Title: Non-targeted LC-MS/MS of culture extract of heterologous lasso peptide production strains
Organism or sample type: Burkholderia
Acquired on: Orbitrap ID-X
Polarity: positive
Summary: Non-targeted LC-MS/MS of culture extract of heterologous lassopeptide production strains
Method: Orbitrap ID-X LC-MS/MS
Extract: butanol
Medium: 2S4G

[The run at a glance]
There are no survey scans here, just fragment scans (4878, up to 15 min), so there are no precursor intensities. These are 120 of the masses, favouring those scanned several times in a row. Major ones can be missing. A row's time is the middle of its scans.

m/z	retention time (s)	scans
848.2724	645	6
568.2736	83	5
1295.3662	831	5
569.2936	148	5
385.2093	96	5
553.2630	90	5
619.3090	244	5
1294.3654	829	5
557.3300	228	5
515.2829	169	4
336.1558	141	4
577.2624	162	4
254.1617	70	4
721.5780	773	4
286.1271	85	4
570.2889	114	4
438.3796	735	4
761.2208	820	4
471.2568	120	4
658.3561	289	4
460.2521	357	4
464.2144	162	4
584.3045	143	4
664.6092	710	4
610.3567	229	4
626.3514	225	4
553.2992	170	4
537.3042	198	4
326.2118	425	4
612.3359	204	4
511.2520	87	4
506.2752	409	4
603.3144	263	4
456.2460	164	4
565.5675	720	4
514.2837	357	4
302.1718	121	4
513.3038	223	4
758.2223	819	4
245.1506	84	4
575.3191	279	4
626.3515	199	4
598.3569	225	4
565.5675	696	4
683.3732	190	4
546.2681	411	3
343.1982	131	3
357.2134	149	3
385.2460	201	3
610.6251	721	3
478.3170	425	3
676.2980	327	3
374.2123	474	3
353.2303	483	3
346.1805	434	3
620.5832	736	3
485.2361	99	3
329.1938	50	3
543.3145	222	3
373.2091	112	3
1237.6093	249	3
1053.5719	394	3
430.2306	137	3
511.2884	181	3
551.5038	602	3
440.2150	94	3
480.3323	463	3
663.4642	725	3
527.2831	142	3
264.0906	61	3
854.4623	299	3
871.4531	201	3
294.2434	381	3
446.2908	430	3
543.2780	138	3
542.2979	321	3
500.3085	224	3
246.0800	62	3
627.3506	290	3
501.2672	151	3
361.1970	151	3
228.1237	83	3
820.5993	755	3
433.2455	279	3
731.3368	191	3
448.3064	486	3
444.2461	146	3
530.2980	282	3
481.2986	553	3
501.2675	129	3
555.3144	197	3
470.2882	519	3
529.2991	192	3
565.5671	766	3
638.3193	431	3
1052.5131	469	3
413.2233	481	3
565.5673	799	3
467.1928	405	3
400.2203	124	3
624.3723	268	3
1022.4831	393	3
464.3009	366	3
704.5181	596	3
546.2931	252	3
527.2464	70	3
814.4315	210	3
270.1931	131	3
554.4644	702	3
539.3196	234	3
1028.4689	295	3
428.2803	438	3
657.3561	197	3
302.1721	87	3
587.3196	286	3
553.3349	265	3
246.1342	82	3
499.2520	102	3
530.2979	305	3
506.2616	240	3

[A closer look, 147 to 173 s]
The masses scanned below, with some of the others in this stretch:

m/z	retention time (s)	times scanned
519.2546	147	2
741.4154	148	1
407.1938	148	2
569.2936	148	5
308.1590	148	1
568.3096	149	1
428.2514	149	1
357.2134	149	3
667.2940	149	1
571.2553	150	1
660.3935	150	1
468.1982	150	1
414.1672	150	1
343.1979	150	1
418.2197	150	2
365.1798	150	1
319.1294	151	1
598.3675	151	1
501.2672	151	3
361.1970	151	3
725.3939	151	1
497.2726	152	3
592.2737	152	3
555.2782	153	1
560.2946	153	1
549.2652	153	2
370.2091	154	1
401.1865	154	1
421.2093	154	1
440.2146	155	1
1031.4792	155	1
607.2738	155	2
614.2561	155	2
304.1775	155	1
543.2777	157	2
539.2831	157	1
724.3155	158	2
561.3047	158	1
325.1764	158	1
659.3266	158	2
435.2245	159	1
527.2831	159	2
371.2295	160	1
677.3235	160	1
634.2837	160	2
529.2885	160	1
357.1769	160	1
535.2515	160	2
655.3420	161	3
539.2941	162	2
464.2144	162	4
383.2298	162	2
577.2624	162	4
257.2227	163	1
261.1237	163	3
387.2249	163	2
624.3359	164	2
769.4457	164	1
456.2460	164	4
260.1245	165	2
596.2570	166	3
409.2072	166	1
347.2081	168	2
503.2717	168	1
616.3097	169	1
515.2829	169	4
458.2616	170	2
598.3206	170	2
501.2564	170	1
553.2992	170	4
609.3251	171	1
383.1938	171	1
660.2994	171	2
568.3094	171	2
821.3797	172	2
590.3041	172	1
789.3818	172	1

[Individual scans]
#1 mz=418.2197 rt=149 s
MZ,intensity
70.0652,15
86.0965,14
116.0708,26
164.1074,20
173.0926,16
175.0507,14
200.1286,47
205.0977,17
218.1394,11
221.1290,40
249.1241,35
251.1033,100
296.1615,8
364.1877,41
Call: Best ion formula, uncertain: C19H28N7O4+. Another ion of the same compound would help confirm this. Confidence 0.62.
Annotated peaks:
- m/z 70.0652 C4H8N+
- m/z 86.0965 C5H12N+
- m/z 116.0708 C5H10NO2+
- m/z 164.1074 C10H14NO+
- m/z 173.0926 C7H13N2O3+
- m/z 175.0507 C9H7N2O2+
- m/z 200.1286 C10H18NO3+
- m/z 205.0977 C11H13N2O2+
- m/z 221.1290 C12H17N2O2+ (loss of C7H11N5O2)
- m/z 249.1241 C13H17N2O3+ (loss of C6H11N5O)
- m/z 251.1033 C12H15N2O4+ (loss of C7H13N5)
- m/z 364.1877 C19H22N7O+ (loss of 3 H2O)

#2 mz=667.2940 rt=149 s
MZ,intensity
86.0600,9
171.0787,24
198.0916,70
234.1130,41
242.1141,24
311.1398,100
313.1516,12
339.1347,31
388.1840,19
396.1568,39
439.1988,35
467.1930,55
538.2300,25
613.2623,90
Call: Losses from the precursor: 3 H2O to 613.2623. Small ions: 86.0600 C4H8NO+.

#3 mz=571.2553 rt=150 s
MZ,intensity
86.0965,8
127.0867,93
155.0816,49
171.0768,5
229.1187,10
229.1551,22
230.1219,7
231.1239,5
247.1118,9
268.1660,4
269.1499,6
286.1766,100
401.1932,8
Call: Likely formula C24H38N6O8S ([M+H]+, ion C24H39N6O8S+). Confidence 0.85. Likely class: Polypeptides.
Annotated peaks:
- m/z 86.0965 C5H12N+
- m/z 127.0867 C6H11N2O+
- m/z 155.0816 C7H11N2O2+
- m/z 171.0768 C7H11N2O3+
- m/z 229.1187 C10H17N2O4+
- m/z 229.1551 C11H21N2O3+
- m/z 230.1219 C11H20NO2S+
- m/z 231.1239 C12H15N4O+
- m/z 268.1660 C13H22N3O3+
- m/z 286.1766 C13H24N3O4+

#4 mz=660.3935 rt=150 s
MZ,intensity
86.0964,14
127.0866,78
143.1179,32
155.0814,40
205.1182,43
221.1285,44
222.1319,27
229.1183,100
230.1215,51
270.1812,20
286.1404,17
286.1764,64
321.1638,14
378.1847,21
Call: Small ions: 155.0814 C7H11N2O2+, 143.1179 C7H15N2O+, 127.0866 C6H11N2O+, 86.0964 C5H12N+.

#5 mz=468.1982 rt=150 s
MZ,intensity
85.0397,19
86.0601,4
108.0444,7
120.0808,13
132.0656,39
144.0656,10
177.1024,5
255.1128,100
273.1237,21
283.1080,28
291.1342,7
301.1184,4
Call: Formula candidates: C21H30N3O9+, score 0.41. Small ions: 144.0656 C6H10NO3+, 132.0656 C5H10NO3+, 120.0808 C8H10N+, 108.0444 C6H6NO+, 85.0397 C3H5N2O+.

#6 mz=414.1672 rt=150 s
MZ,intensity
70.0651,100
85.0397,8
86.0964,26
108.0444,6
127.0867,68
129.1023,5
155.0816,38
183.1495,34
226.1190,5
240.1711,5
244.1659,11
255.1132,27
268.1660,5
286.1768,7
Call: Formula candidates: C21H24N3O6+, score 0.38. Small ions: 155.0816 C7H11N2O2+, 129.1023 C6H13N2O+, 127.0867 C6H11N2O+, 108.0444 C6H6NO+, 86.0964 C5H12N+, 85.0397 C3H5N2O+, 70.0651 C4H8N+. Possible markers: 86.0964 (leucine or isoleucine immonium), 70.0651 (proline immonium).

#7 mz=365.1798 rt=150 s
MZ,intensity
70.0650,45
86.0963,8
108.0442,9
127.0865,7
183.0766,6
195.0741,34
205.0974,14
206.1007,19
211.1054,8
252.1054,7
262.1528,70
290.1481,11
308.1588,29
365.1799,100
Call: Likely formula C15H26N4O5 ([M+Na]+, ion C15H26N4NaO5+). Confidence 1.00. Likely class: Polypeptides.
Annotated peaks:
- m/z 70.0650 C4H8N+
- m/z 86.0963 C5H12N+
- m/z 108.0442 C6H6NO+
- m/z 127.0865 C6H11N2O+
- m/z 183.0766 C8H11N2O3+ (loss of C7H15N2NaO2)
- m/z 195.0741 C7H12N2NaO3+ (loss of C8H14N2O2)
- m/z 205.0974 C11H13N2O2+
- m/z 211.1054 C8H16N2NaO3+ (loss of C7H10N2O2)
- m/z 262.1528 C12H21N3NaO2+ (loss of C3H5NO3)
- m/z 290.1481 C13H21N3NaO3+ (loss of C2H5NO2)
- m/z 308.1588 C13H23N3NaO4+ (loss of C2H3NO)
- m/z 365.1799 precursor

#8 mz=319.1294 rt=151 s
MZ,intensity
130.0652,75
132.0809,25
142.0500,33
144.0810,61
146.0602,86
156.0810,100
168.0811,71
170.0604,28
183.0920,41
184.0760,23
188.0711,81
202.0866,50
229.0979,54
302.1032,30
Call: Likely formula C16H18N2O5 ([M+H]+, ion C16H19N2O5+). Confidence 0.94.
Annotated peaks:
- m/z 130.0652 C9H8N+ (loss of C7H11NO5)
- m/z 132.0809 C9H10N+ (loss of C7H9NO5)
- m/z 142.0500 C6H8NO3+ (loss of C10H11NO2)
- m/z 144.0810 C10H10N+ (loss of C6H9NO5)
- m/z 146.0602 C9H8NO+ (loss of C7H11NO4)
- m/z 156.0810 C11H10N+ (loss of C5H9NO5)
- m/z 168.0811 C12H10N+ (loss of C4H9NO5)
- m/z 170.0604 C11H8NO+ (loss of C5H11NO4)
- m/z 183.0920 C12H11N2+ (loss of C4H8O5)
- m/z 184.0760 C12H10NO+ (loss of C4H9NO4)
- m/z 188.0711 C11H10NO2+ (loss of C5H9NO3)
- m/z 202.0866 C12H12NO2+ (loss of C4H7NO3)
- m/z 229.0979 C13H13N2O2+ (loss of C3H6O3)
- m/z 302.1032 C16H16NO5+ (loss of NH3)

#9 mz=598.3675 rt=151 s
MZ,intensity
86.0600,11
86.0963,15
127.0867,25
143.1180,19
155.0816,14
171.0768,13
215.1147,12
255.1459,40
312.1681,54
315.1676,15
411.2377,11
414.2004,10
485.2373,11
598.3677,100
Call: Small ions: 171.0768 C7H11N2O3+, 155.0816 C7H11N2O2+, 143.1180 C7H15N2O+, 127.0867 C6H11N2O+, 86.0963 C5H12N+, 86.0600 C4H8NO+. Possible markers: 86.0963 (leucine or isoleucine immonium).

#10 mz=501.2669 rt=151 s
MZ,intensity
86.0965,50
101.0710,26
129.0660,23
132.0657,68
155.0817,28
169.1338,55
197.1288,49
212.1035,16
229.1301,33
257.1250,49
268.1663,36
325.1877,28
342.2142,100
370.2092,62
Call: Likely formula C21H36N6O8 ([M+H]+, ion C21H37N6O8+). Confidence 0.81.
Annotated peaks:
- m/z 86.0965 C5H12N+
- m/z 101.0710 C4H9N2O+
- m/z 129.0660 C5H9N2O2+
- m/z 132.0657 C5H10NO3+
- m/z 155.0817 C7H11N2O2+
- m/z 169.1338 C9H17N2O+
- m/z 197.1288 C10H17N2O2+
- m/z 212.1035 C9H14N3O3+
- m/z 229.1301 C9H17N4O3+
- m/z 257.1250 C10H17N4O4+
- m/z 268.1663 C13H22N3O3+
- m/z 325.1877 C15H25N4O4+ (loss of C6H12N2O4)
- m/z 342.2142 C15H28N5O4+ (loss of C6H9NO4)
- m/z 370.2092 C16H28N5O5+ (loss of C5H9NO3)

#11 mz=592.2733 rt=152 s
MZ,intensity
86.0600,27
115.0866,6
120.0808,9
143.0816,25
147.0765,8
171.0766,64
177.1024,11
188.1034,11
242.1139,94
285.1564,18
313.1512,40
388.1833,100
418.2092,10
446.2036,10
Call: Likely formula C26H37N7O9 ([M+H]+, ion C26H38N7O9+). Confidence 0.82.
Annotated peaks:
- m/z 86.0600 C4H8NO+
- m/z 115.0866 C5H11N2O+
- m/z 120.0808 C8H10N+
- m/z 143.0816 C6H11N2O2+
- m/z 147.0765 C5H11N2O3+
- m/z 171.0766 C7H11N2O3+
- m/z 177.1024 C10H13N2O+
- m/z 188.1034 C7H14N3O3+
- m/z 242.1139 C10H16N3O4+
- m/z 285.1564 C12H21N4O4+
- m/z 313.1512 C13H21N4O5+
- m/z 388.1833 C15H26N5O7+
- m/z 446.2036 C21H28N5O6+ (loss of C5H10N2O3)
Ranked candidates for C26H37N7O9 [M+H]+:
- CC(NC(=O)CNC(=O)C1CC(O)CN1C(=O)C(Cc1ccccc1)NC(=O)CN)C(=O)NC(C)C(=O)NCC(=O)O (in silico) (0.15)
- something else (0.85)

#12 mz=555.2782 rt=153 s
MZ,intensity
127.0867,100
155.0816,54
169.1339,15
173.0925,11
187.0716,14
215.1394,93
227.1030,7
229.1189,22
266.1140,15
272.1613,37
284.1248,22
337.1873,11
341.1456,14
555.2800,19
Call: Formula candidates: C24H39N6O9+, score 0.10. Small ions: 173.0925 C7H13N2O3+, 169.1339 C9H17N2O+, 155.0816 C7H11N2O2+, 127.0867 C6H11N2O+.

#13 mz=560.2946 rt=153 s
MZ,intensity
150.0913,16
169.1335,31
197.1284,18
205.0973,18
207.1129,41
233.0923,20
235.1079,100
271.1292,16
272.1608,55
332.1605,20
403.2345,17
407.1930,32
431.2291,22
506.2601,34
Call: Small ions: 169.1335 C9H17N2O+, 150.0913 C9H12NO+.

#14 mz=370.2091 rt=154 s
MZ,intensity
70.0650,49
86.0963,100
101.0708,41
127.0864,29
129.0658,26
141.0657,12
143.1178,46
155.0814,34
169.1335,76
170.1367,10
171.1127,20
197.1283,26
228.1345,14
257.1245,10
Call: Best ion formula, uncertain: C16H28N5O5+. Another ion of the same compound would help confirm this. Confidence 0.81.
Annotated peaks:
- m/z 70.0650 C4H8N+
- m/z 86.0963 C5H12N+
- m/z 101.0708 C4H9N2O+
- m/z 127.0864 C6H11N2O+
- m/z 129.0658 C5H9N2O2+
- m/z 141.0657 C6H9N2O2+
- m/z 143.1178 C7H15N2O+
- m/z 155.0814 C7H11N2O2+
- m/z 169.1335 C9H17N2O+
- m/z 171.1127 C8H15N2O2+ (loss of C8H13N3O3)
- m/z 197.1283 C10H17N2O2+ (loss of C6H11N3O3)
- m/z 228.1345 C10H18N3O3+ (loss of C6H10N2O2)
- m/z 257.1245 C10H17N4O4+ (loss of C6H11NO)

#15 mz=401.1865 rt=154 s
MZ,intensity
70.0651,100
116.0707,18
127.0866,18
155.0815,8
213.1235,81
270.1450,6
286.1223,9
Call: Likely formula C17H28N4O5S ([M+H]+, ion C17H29N4O5S+). Confidence 0.80.
Annotated peaks:
- m/z 70.0651 C4H8N+
- m/z 116.0707 C5H10NO2+
- m/z 127.0866 C6H11N2O+
- m/z 155.0815 C7H11N2O2+
- m/z 213.1235 C10H17N2O3+ (loss of C7H12N2O2S)
- m/z 270.1450 C12H20N3O4+ (loss of C5H9NOS)
- m/z 286.1223 C12H20N3O3S+ (loss of C5H9NO2)
Ranked candidates for C17H28N4O5S [M+H]+:
- CSCCC(N)C(=O)NCC(=O)N1CCCC1C(=O)N1CCCC1C(=O)O (in silico) (0.09)
- CSCCC(NC(=O)CN)C(=O)N1CCCC1C(=O)N1CCCC1C(=O)O (in silico) (0.05)
- something else (0.86)

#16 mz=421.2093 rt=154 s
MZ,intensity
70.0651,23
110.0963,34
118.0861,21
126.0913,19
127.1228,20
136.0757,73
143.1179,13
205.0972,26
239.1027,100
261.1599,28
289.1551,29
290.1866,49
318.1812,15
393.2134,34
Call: Formula candidates: C20H29N4O6+, score 0.24. Losses from the precursor: CO to 393.2134. Small ions: 143.1179 C7H15N2O+, 136.0757 C8H10NO+, 127.1228 C7H15N2+, 126.0913 C7H12NO+, 118.0861 C5H12NO2+, 110.0963 C7H12N+, 70.0651 C4H8N+. Possible markers: 136.0757 (tyrosine immonium), 70.0651 (proline immonium).

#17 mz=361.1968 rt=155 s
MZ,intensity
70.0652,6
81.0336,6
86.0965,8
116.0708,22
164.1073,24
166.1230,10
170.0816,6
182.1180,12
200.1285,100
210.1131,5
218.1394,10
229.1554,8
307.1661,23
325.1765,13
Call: Likely formula C16H28N2O7 ([M+H]+, ion C16H29N2O7+). Confidence 0.78. Likely class: Carboxylic acids and derivatives.
Annotated peaks:
- m/z 70.0652 C4H8N+
- m/z 81.0336 C5H5O+
- m/z 86.0965 C5H12N+
- m/z 116.0708 C5H10NO2+
- m/z 164.1073 C10H14NO+ (loss of C6H15NO6)
- m/z 166.1230 C10H16NO+ (loss of C6H13NO6)
- m/z 170.0816 C8H12NO3+ (loss of C8H17NO4)
- m/z 182.1180 C10H16NO2+ (loss of C6H13NO5)
- m/z 200.1285 C10H18NO3+ (loss of C6H11NO4)
- m/z 210.1131 C11H16NO3+ (loss of C5H13NO4)
- m/z 218.1394 C10H20NO4+ (loss of C6H9NO3)
- m/z 229.1554 C11H21N2O3+ (loss of C5H8O4)
- m/z 307.1661 C16H23N2O4+ (loss of 3 H2O)
- m/z 325.1765 C16H25N2O5+ (loss of 2 H2O)

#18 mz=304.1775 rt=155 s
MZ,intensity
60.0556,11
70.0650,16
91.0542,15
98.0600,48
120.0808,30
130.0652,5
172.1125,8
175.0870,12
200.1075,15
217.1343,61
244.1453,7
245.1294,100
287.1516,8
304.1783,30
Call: Likely N=C(N)NCCCC1NC(=O)C(Cc2ccccc2)NC1=O or a close isomer (C15H21N5O2, [M+H]+). Confidence 0.74. Likely class: Carboxylic acids and derivatives.
Annotated peaks:
- m/z 70.0650 C4H8N+
- m/z 91.0542 C7H7+
- m/z 98.0600 C5H8NO+
- m/z 120.0808 C8H10N+ (loss of C7H12N4O2)
- m/z 130.0652 C9H8N+ (loss of C6H14N4O2)
- m/z 172.1125 C12H14N+ (loss of C3H8N4O2)
- m/z 175.0870 C10H11N2O+ (loss of C5H11N3O)
- m/z 200.1075 C13H14NO+ (loss of C2H8N4O)
- m/z 217.1343 C13H17N2O+ (loss of C2H5N3O)
- m/z 244.1453 C14H18N3O+ (loss of CH4N2O)
- m/z 245.1294 C14H17N2O2+ (loss of CH5N3)
- m/z 287.1516 C15H19N4O2+ (loss of NH3)
- m/z 304.1783 precursor

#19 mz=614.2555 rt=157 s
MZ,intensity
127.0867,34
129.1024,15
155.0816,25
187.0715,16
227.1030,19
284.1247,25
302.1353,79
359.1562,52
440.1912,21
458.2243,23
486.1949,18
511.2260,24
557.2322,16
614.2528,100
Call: Appears at about the same time as scan 11, and together they fit one molecule, C26H37N7O9, as [M+H]+ there and [M+Na]+ here. The ion is then C26H37N7NaO9+.
Annotated peaks:
- m/z 127.0867 C6H11N2O+
- m/z 129.1024 C6H13N2O+
- m/z 155.0816 C7H11N2O2+
- m/z 187.0715 C7H11N2O4+
- m/z 227.1030 C10H15N2O4+
- m/z 359.1562 C14H23N4O7+
- m/z 511.2260 C23H32N6NaO6+ (loss of C3H5NO3)
- m/z 557.2322 C24H34N6NaO8+ (loss of C2H3NO)
- m/z 614.2528 precursor
Ranked candidates for C26H37N7O9 [M+Na]+:
- CC(NC(=O)CNC(=O)C1CC(O)CN1C(=O)C(Cc1ccccc1)NC(=O)CN)C(=O)NC(C)C(=O)NCC(=O)O (in silico) (0.10)
- something else (0.90)

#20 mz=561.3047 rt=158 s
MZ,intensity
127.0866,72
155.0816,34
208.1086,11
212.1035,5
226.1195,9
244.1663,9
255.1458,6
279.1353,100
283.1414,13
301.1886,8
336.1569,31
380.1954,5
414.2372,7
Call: Best ion formula, uncertain: C27H41N6O7+. Confidence 0.50.
Annotated peaks:
- m/z 127.0866 C6H11N2O+
- m/z 155.0816 C7H11N2O2+
- m/z 208.1086 C10H14N3O2+
- m/z 212.1035 C9H14N3O3+
- m/z 226.1195 C10H16N3O3+
- m/z 244.1663 C11H22N3O3+
- m/z 255.1458 C11H19N4O3+

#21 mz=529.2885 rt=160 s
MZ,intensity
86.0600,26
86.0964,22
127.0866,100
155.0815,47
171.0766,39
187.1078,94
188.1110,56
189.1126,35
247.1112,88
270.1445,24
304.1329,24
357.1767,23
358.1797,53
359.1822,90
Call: Small ions: 171.0766 C7H11N2O3+, 155.0815 C7H11N2O2+, 127.0866 C6H11N2O+, 86.0964 C5H12N+, 86.0600 C4H8NO+. Possible markers: 86.0964 (leucine or isoleucine immonium).

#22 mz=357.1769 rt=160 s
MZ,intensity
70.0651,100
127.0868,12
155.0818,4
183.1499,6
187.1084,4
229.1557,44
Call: Likely formula C15H24N4O6 ([M+H]+, ion C15H25N4O6+). This scan alone may not settle the call. Confidence 0.80.
Annotated peaks:
- m/z 70.0651 C4H8N+
- m/z 127.0868 C6H11N2O+
- m/z 155.0818 C7H11N2O2+
- m/z 183.1499 C10H19N2O+ (loss of C5H6N2O5)
- m/z 187.1084 C8H15N2O3+ (loss of C7H10N2O3)
- m/z 229.1557 C11H21N2O3+ (loss of C4H4N2O3)
Ranked candidates for C15H24N4O6 [M+H]+:
- CC(NC(=O)C1CCCN1C(=O)CNC(=O)C1CC(O)CN1)C(=O)O (in silico) (0.13)
- something else (0.87)

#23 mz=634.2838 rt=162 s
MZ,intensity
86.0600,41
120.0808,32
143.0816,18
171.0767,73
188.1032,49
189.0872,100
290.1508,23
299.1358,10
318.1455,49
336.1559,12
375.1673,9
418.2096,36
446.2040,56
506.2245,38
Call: Likely formula C28H39N7O10 ([M+H]+, ion C28H40N7O10+). Confidence 0.96.
Annotated peaks:
- m/z 86.0600 C4H8NO+
- m/z 120.0808 C8H10N+
- m/z 143.0816 C6H11N2O2+
- m/z 171.0767 C7H11N2O3+
- m/z 188.1032 C7H14N3O3+
- m/z 189.0872 C7H13N2O4+
- m/z 290.1508 C15H20N3O3+
- m/z 299.1358 C12H19N4O5+
- m/z 375.1673 C18H23N4O5+
- m/z 418.2096 C20H28N5O5+
- m/z 506.2245 C23H32N5O8+ (loss of C5H8N2O2)

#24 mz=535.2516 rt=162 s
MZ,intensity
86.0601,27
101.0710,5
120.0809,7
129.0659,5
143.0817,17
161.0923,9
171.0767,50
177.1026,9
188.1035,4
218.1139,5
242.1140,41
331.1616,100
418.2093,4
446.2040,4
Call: Likely formula C24H34N6O8 ([M+H]+, ion C24H35N6O8+). Confidence 0.98. Likely class: Carboxylic acids and derivatives.
Annotated peaks:
- m/z 86.0601 C4H8NO+
- m/z 101.0710 C4H9N2O+
- m/z 120.0809 C8H10N+
- m/z 129.0659 C5H9N2O2+
- m/z 143.0817 C6H11N2O2+
- m/z 161.0923 C6H13N2O3+
- m/z 171.0767 C7H11N2O3+
- m/z 177.1026 C10H13N2O+
- m/z 188.1035 C7H14N3O3+
- m/z 218.1139 C8H16N3O4+
- m/z 242.1140 C10H16N3O4+
- m/z 331.1616 C13H23N4O6+
- m/z 418.2093 C20H28N5O5+ (loss of C4H7NO3)
- m/z 446.2040 C21H28N5O6+ (loss of C3H7NO2)
Ranked candidates for C24H34N6O8 [M+H]+:
- CC(NC(=O)C(C)NC(=O)CNC(=O)C1CC(O)CN1C(=O)C(Cc1ccccc1)NC(=O)CN)C(=O)O (in silico) (0.19)
- something else (0.81)

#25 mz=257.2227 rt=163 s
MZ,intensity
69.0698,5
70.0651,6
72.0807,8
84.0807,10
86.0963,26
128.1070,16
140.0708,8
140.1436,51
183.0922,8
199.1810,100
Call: Likely formula C14H28N2O2 ([M+H]+, ion C14H29N2O2+). Confidence 0.86.
Annotated peaks:
- m/z 69.0698 C5H9+ (loss of C9H20N2O2)
- m/z 70.0651 C4H8N+ (loss of C10H21NO2)
- m/z 72.0807 C4H10N+ (loss of C10H19NO2)
- m/z 84.0807 C5H10N+ (loss of C9H19NO2)
- m/z 86.0963 C5H12N+ (loss of C9H17NO2)
- m/z 128.1070 C7H14NO+ (loss of C7H15NO)
- m/z 140.0708 C7H10NO2+
- m/z 140.1436 C9H18N+ (loss of C5H11NO2)
- m/z 199.1810 C11H23N2O+ (loss of C3H6O)

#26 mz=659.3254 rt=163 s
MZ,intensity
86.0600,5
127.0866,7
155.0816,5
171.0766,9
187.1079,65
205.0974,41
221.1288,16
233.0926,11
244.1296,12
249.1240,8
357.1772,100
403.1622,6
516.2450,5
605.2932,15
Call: Losses from the precursor: 3 H2O to 605.2932. Small ions: 171.0766 C7H11N2O3+, 127.0866 C6H11N2O+.

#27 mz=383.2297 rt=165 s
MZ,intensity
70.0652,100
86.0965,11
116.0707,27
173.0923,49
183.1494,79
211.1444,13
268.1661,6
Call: Likely formula C18H30N4O5 ([M+H]+, ion C18H31N4O5+). Confidence 0.97. Likely class: Polypeptides.
Annotated peaks:
- m/z 70.0652 C4H8N+
- m/z 86.0965 C5H12N+
- m/z 116.0707 C5H10NO2+
- m/z 173.0923 C7H13N2O3+
- m/z 183.1494 C10H19N2O+
- m/z 211.1444 C11H19N2O2+ (loss of C7H12N2O3)
- m/z 268.1661 C13H22N3O3+ (loss of C5H9NO2)
Ranked candidates for C18H30N4O5 [M+H]+:
- CCC(C)C(NC(=O)C1CCCN1)C(=O)NCC(=O)N1CCCC1C(=O)O (in silico) (0.07)
- CC(C)CC(NC(=O)C1CCCN1)C(=O)NCC(=O)N1CCCC1C(=O)O (in silico) (0.06)
- something else (0.87)

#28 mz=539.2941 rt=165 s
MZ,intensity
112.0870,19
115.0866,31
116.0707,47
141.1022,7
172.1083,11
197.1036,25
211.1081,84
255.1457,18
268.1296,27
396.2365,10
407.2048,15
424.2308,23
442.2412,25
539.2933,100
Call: Likely formula C23H38N8O7 ([M+H]+, ion C23H39N8O7+). Confidence 0.99. Likely class: Polypeptides.
Annotated peaks:
- m/z 112.0870 C5H10N3+
- m/z 115.0866 C5H11N2O+
- m/z 116.0707 C5H10NO2+
- m/z 141.1022 C7H13N2O+
- m/z 172.1083 C7H14N3O2+
- m/z 197.1036 C8H13N4O2+
- m/z 211.1081 C10H15N2O3+
- m/z 255.1457 C11H19N4O3+
- m/z 396.2365 C17H30N7O4+ (loss of C6H9NO3)
- m/z 407.2048 C18H27N6O5+ (loss of C5H12N2O2)
- m/z 424.2308 C18H30N7O5+ (loss of C5H9NO2)
- m/z 442.2412 C18H32N7O6+ (loss of C5H7NO)
- m/z 539.2933 precursor

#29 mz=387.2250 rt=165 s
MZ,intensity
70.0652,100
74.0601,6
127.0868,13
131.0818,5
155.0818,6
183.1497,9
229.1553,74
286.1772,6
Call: Likely formula C17H30N4O6 ([M+H]+, ion C17H31N4O6+). Confidence 1.00. Likely class: Polypeptides.
Annotated peaks:
- m/z 70.0652 C4H8N+
- m/z 74.0601 C3H8NO+
- m/z 127.0868 C6H11N2O+
- m/z 131.0818 C5H11N2O2+
- m/z 155.0818 C7H11N2O2+
- m/z 183.1497 C10H19N2O+
- m/z 229.1553 C11H21N2O3+ (loss of C6H10N2O3)
- m/z 286.1772 C13H24N3O4+ (loss of C4H7NO2)
Ranked candidates for C17H30N4O6 [M+H]+:
- CCC(C)C(NC(=O)C1CCCN1C(=O)CNC(=O)C(N)C(C)O)C(=O)O (in silico) (0.08)
- CC(C)CC(NC(=O)C1CCCN1C(=O)CNC(=O)C(N)C(C)O)C(=O)O (in silico) (0.05)
- something else (0.87)

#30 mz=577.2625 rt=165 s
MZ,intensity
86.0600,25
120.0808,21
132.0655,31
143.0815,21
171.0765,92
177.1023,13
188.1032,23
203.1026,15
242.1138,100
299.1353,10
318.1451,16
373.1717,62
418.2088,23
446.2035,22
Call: Likely formula C26H36N6O9 ([M+H]+, ion C26H37N6O9+). Confidence 0.99.
Annotated peaks:
- m/z 86.0600 C4H8NO+
- m/z 120.0808 C8H10N+
- m/z 132.0655 C5H10NO3+
- m/z 143.0815 C6H11N2O2+
- m/z 171.0765 C7H11N2O3+
- m/z 177.1023 C10H13N2O+
- m/z 188.1032 C7H14N3O3+
- m/z 203.1026 C8H15N2O4+
- m/z 242.1138 C10H16N3O4+
- m/z 299.1353 C12H19N4O5+
- m/z 318.1451 C16H20N3O4+
- m/z 373.1717 C15H25N4O7+
- m/z 446.2035 C21H28N5O6+ (loss of C5H9NO3)

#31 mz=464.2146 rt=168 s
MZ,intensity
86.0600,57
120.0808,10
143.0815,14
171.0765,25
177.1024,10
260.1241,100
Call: Likely formula C21H29N5O7 ([M+H]+, ion C21H30N5O7+). Confidence 0.99. Likely class: Carboxylic acids and derivatives.
Annotated peaks:
- m/z 86.0600 C4H8NO+
- m/z 120.0808 C8H10N+
- m/z 143.0815 C6H11N2O2+
- m/z 171.0765 C7H11N2O3+
- m/z 177.1024 C10H13N2O+
- m/z 260.1241 C10H18N3O5+
Ranked candidates for C21H29N5O7 [M+H]+:
- CC(NC(=O)CNC(=O)C1CC(O)CN1C(=O)C(Cc1ccccc1)NC(=O)CN)C(=O)O (in silico) (0.22)
- something else (0.78)

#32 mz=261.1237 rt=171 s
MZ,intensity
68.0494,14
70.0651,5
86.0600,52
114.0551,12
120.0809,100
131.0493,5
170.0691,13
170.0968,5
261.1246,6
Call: Ion formula C14H17N2O3+; adduct and structure open. Confidence 1.00. Likely class: Carboxylic acids and derivatives.
Annotated peaks:
- m/z 68.0494 C4H6N+ (loss of C10H11NO3)
- m/z 70.0651 C4H8N+ (loss of C10H9NO3)
- m/z 86.0600 C4H8NO+ (loss of C10H9NO2)
- m/z 114.0551 C5H8NO2+ (loss of C9H9NO)
- m/z 120.0809 C8H10N+ (loss of C6H7NO3)
- m/z 131.0493 C9H7O+ (loss of C5H10N2O2)
- m/z 170.0691 C7H10N2O3+•
- m/z 170.0968 C12H12N+ (loss of C2H5NO3)
- m/z 261.1246 precursor

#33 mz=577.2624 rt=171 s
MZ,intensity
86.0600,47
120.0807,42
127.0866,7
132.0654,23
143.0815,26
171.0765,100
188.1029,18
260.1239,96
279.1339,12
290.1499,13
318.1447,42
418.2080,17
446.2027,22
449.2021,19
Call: Likely formula C26H36N6O9 ([M+H]+, ion C26H37N6O9+). Confidence 0.96.
Annotated peaks:
- m/z 86.0600 C4H8NO+
- m/z 120.0807 C8H10N+
- m/z 127.0866 C6H11N2O+
- m/z 132.0654 C5H10NO3+
- m/z 143.0815 C6H11N2O2+
- m/z 171.0765 C7H11N2O3+
- m/z 188.1029 C7H14N3O3+
- m/z 260.1239 C10H18N3O5+
- m/z 279.1339 C14H19N2O4+
- m/z 290.1499 C15H20N3O3+
- m/z 318.1447 C16H20N3O4+
- m/z 446.2027 C21H28N5O6+ (loss of C5H9NO3)
- m/z 449.2021 C21H29N4O7+ (loss of C5H8N2O2)

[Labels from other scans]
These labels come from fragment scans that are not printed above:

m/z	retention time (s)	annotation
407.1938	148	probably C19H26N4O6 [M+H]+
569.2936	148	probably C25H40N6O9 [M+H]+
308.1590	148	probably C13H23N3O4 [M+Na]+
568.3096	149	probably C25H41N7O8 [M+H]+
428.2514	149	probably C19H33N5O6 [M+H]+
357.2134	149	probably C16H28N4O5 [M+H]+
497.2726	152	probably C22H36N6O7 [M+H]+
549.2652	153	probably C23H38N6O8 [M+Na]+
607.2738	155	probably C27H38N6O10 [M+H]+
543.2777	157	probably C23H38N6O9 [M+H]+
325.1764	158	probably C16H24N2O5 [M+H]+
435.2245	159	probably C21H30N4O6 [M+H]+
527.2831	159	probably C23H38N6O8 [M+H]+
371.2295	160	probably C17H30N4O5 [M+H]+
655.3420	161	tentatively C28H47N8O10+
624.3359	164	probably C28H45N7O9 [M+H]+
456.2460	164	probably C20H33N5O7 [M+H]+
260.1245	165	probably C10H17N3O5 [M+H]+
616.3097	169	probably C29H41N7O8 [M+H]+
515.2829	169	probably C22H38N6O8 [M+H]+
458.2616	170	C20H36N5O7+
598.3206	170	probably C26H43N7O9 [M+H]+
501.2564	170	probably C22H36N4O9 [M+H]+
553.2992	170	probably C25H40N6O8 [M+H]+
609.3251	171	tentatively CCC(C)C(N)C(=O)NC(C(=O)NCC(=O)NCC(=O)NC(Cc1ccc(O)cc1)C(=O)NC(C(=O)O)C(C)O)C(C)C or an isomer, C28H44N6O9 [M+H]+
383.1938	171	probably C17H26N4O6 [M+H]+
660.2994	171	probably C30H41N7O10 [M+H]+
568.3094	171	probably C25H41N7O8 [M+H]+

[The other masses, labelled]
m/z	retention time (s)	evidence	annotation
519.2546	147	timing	probably [M+Na]+ of the molecule that gives 497.2726 (C22H36N6O7)
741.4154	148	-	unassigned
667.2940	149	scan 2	unassigned
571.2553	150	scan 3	probably C24H38N6O8S [M+H]+
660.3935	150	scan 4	unassigned
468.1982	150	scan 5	unassigned
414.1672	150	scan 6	unassigned
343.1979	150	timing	probably [M+H]+ of the molecule that gives 365.1798 (C15H26N4O5)
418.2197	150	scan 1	tentatively C19H28N7O4+
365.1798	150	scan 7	probably C15H26N4O5 [M+Na]+
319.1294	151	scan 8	probably C16H18N2O5 [M+H]+
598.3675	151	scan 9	unassigned
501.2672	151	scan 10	probably C21H36N6O8 [M+H]+
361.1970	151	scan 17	probably C16H28N2O7 [M+H]+
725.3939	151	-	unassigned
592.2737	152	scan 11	probably C26H37N7O9 [M+H]+
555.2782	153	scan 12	unassigned
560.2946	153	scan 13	unassigned
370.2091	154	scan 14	tentatively C16H28N5O5+
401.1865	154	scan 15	probably C17H28N4O5S [M+H]+
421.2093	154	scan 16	unassigned
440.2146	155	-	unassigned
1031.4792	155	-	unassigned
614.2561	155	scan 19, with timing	probably [M+Na]+ of the molecule that gives 592.2737 (C26H37N7O9)
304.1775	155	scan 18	likely N=C(N)NCCCC1NC(=O)C(Cc2ccccc2)NC1=O or an isomer, C15H21N5O2 [M+H]+
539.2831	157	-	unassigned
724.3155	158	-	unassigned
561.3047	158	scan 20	tentatively C27H41N6O7+
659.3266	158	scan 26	unassigned
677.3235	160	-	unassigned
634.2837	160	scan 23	probably C28H39N7O10 [M+H]+
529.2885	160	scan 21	unassigned
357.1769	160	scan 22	probably C15H24N4O6 [M+H]+
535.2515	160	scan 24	probably C24H34N6O8 [M+H]+
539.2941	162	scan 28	probably C23H38N8O7 [M+H]+
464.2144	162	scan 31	probably C21H29N5O7 [M+H]+
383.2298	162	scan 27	probably C18H30N4O5 [M+H]+
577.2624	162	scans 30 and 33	probably C26H36N6O9 [M+H]+
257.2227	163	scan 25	probably C14H28N2O2 [M+H]+
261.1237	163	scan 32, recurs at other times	C14H17N2O3+ (perhaps background, or a peak's tail)
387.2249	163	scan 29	probably C17H30N4O6 [M+H]+
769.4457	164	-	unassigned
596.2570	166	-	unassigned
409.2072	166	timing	probably [M+Na]+ of the molecule that gives 387.2249 (C17H30N4O6)
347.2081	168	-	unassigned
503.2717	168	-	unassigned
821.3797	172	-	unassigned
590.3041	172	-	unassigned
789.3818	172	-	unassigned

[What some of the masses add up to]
- At 150 s, 2 masses probably come from one molecule, C15H26N4O5: 365.1798 [M+Na]+ and 343.1979 [M+H]+.
- At 152 s, 2 masses probably come from one molecule, C22H36N6O7: 497.2726 [M+H]+ and 519.2546 [M+Na]+.
- At 152 s, 2 masses probably come from one molecule, C26H37N7O9: 592.2737 [M+H]+ and 614.2561 [M+Na]+.
- At 163 s, 2 masses probably come from one molecule, C17H30N4O6: 387.2249 [M+H]+ and 409.2072 [M+Na]+.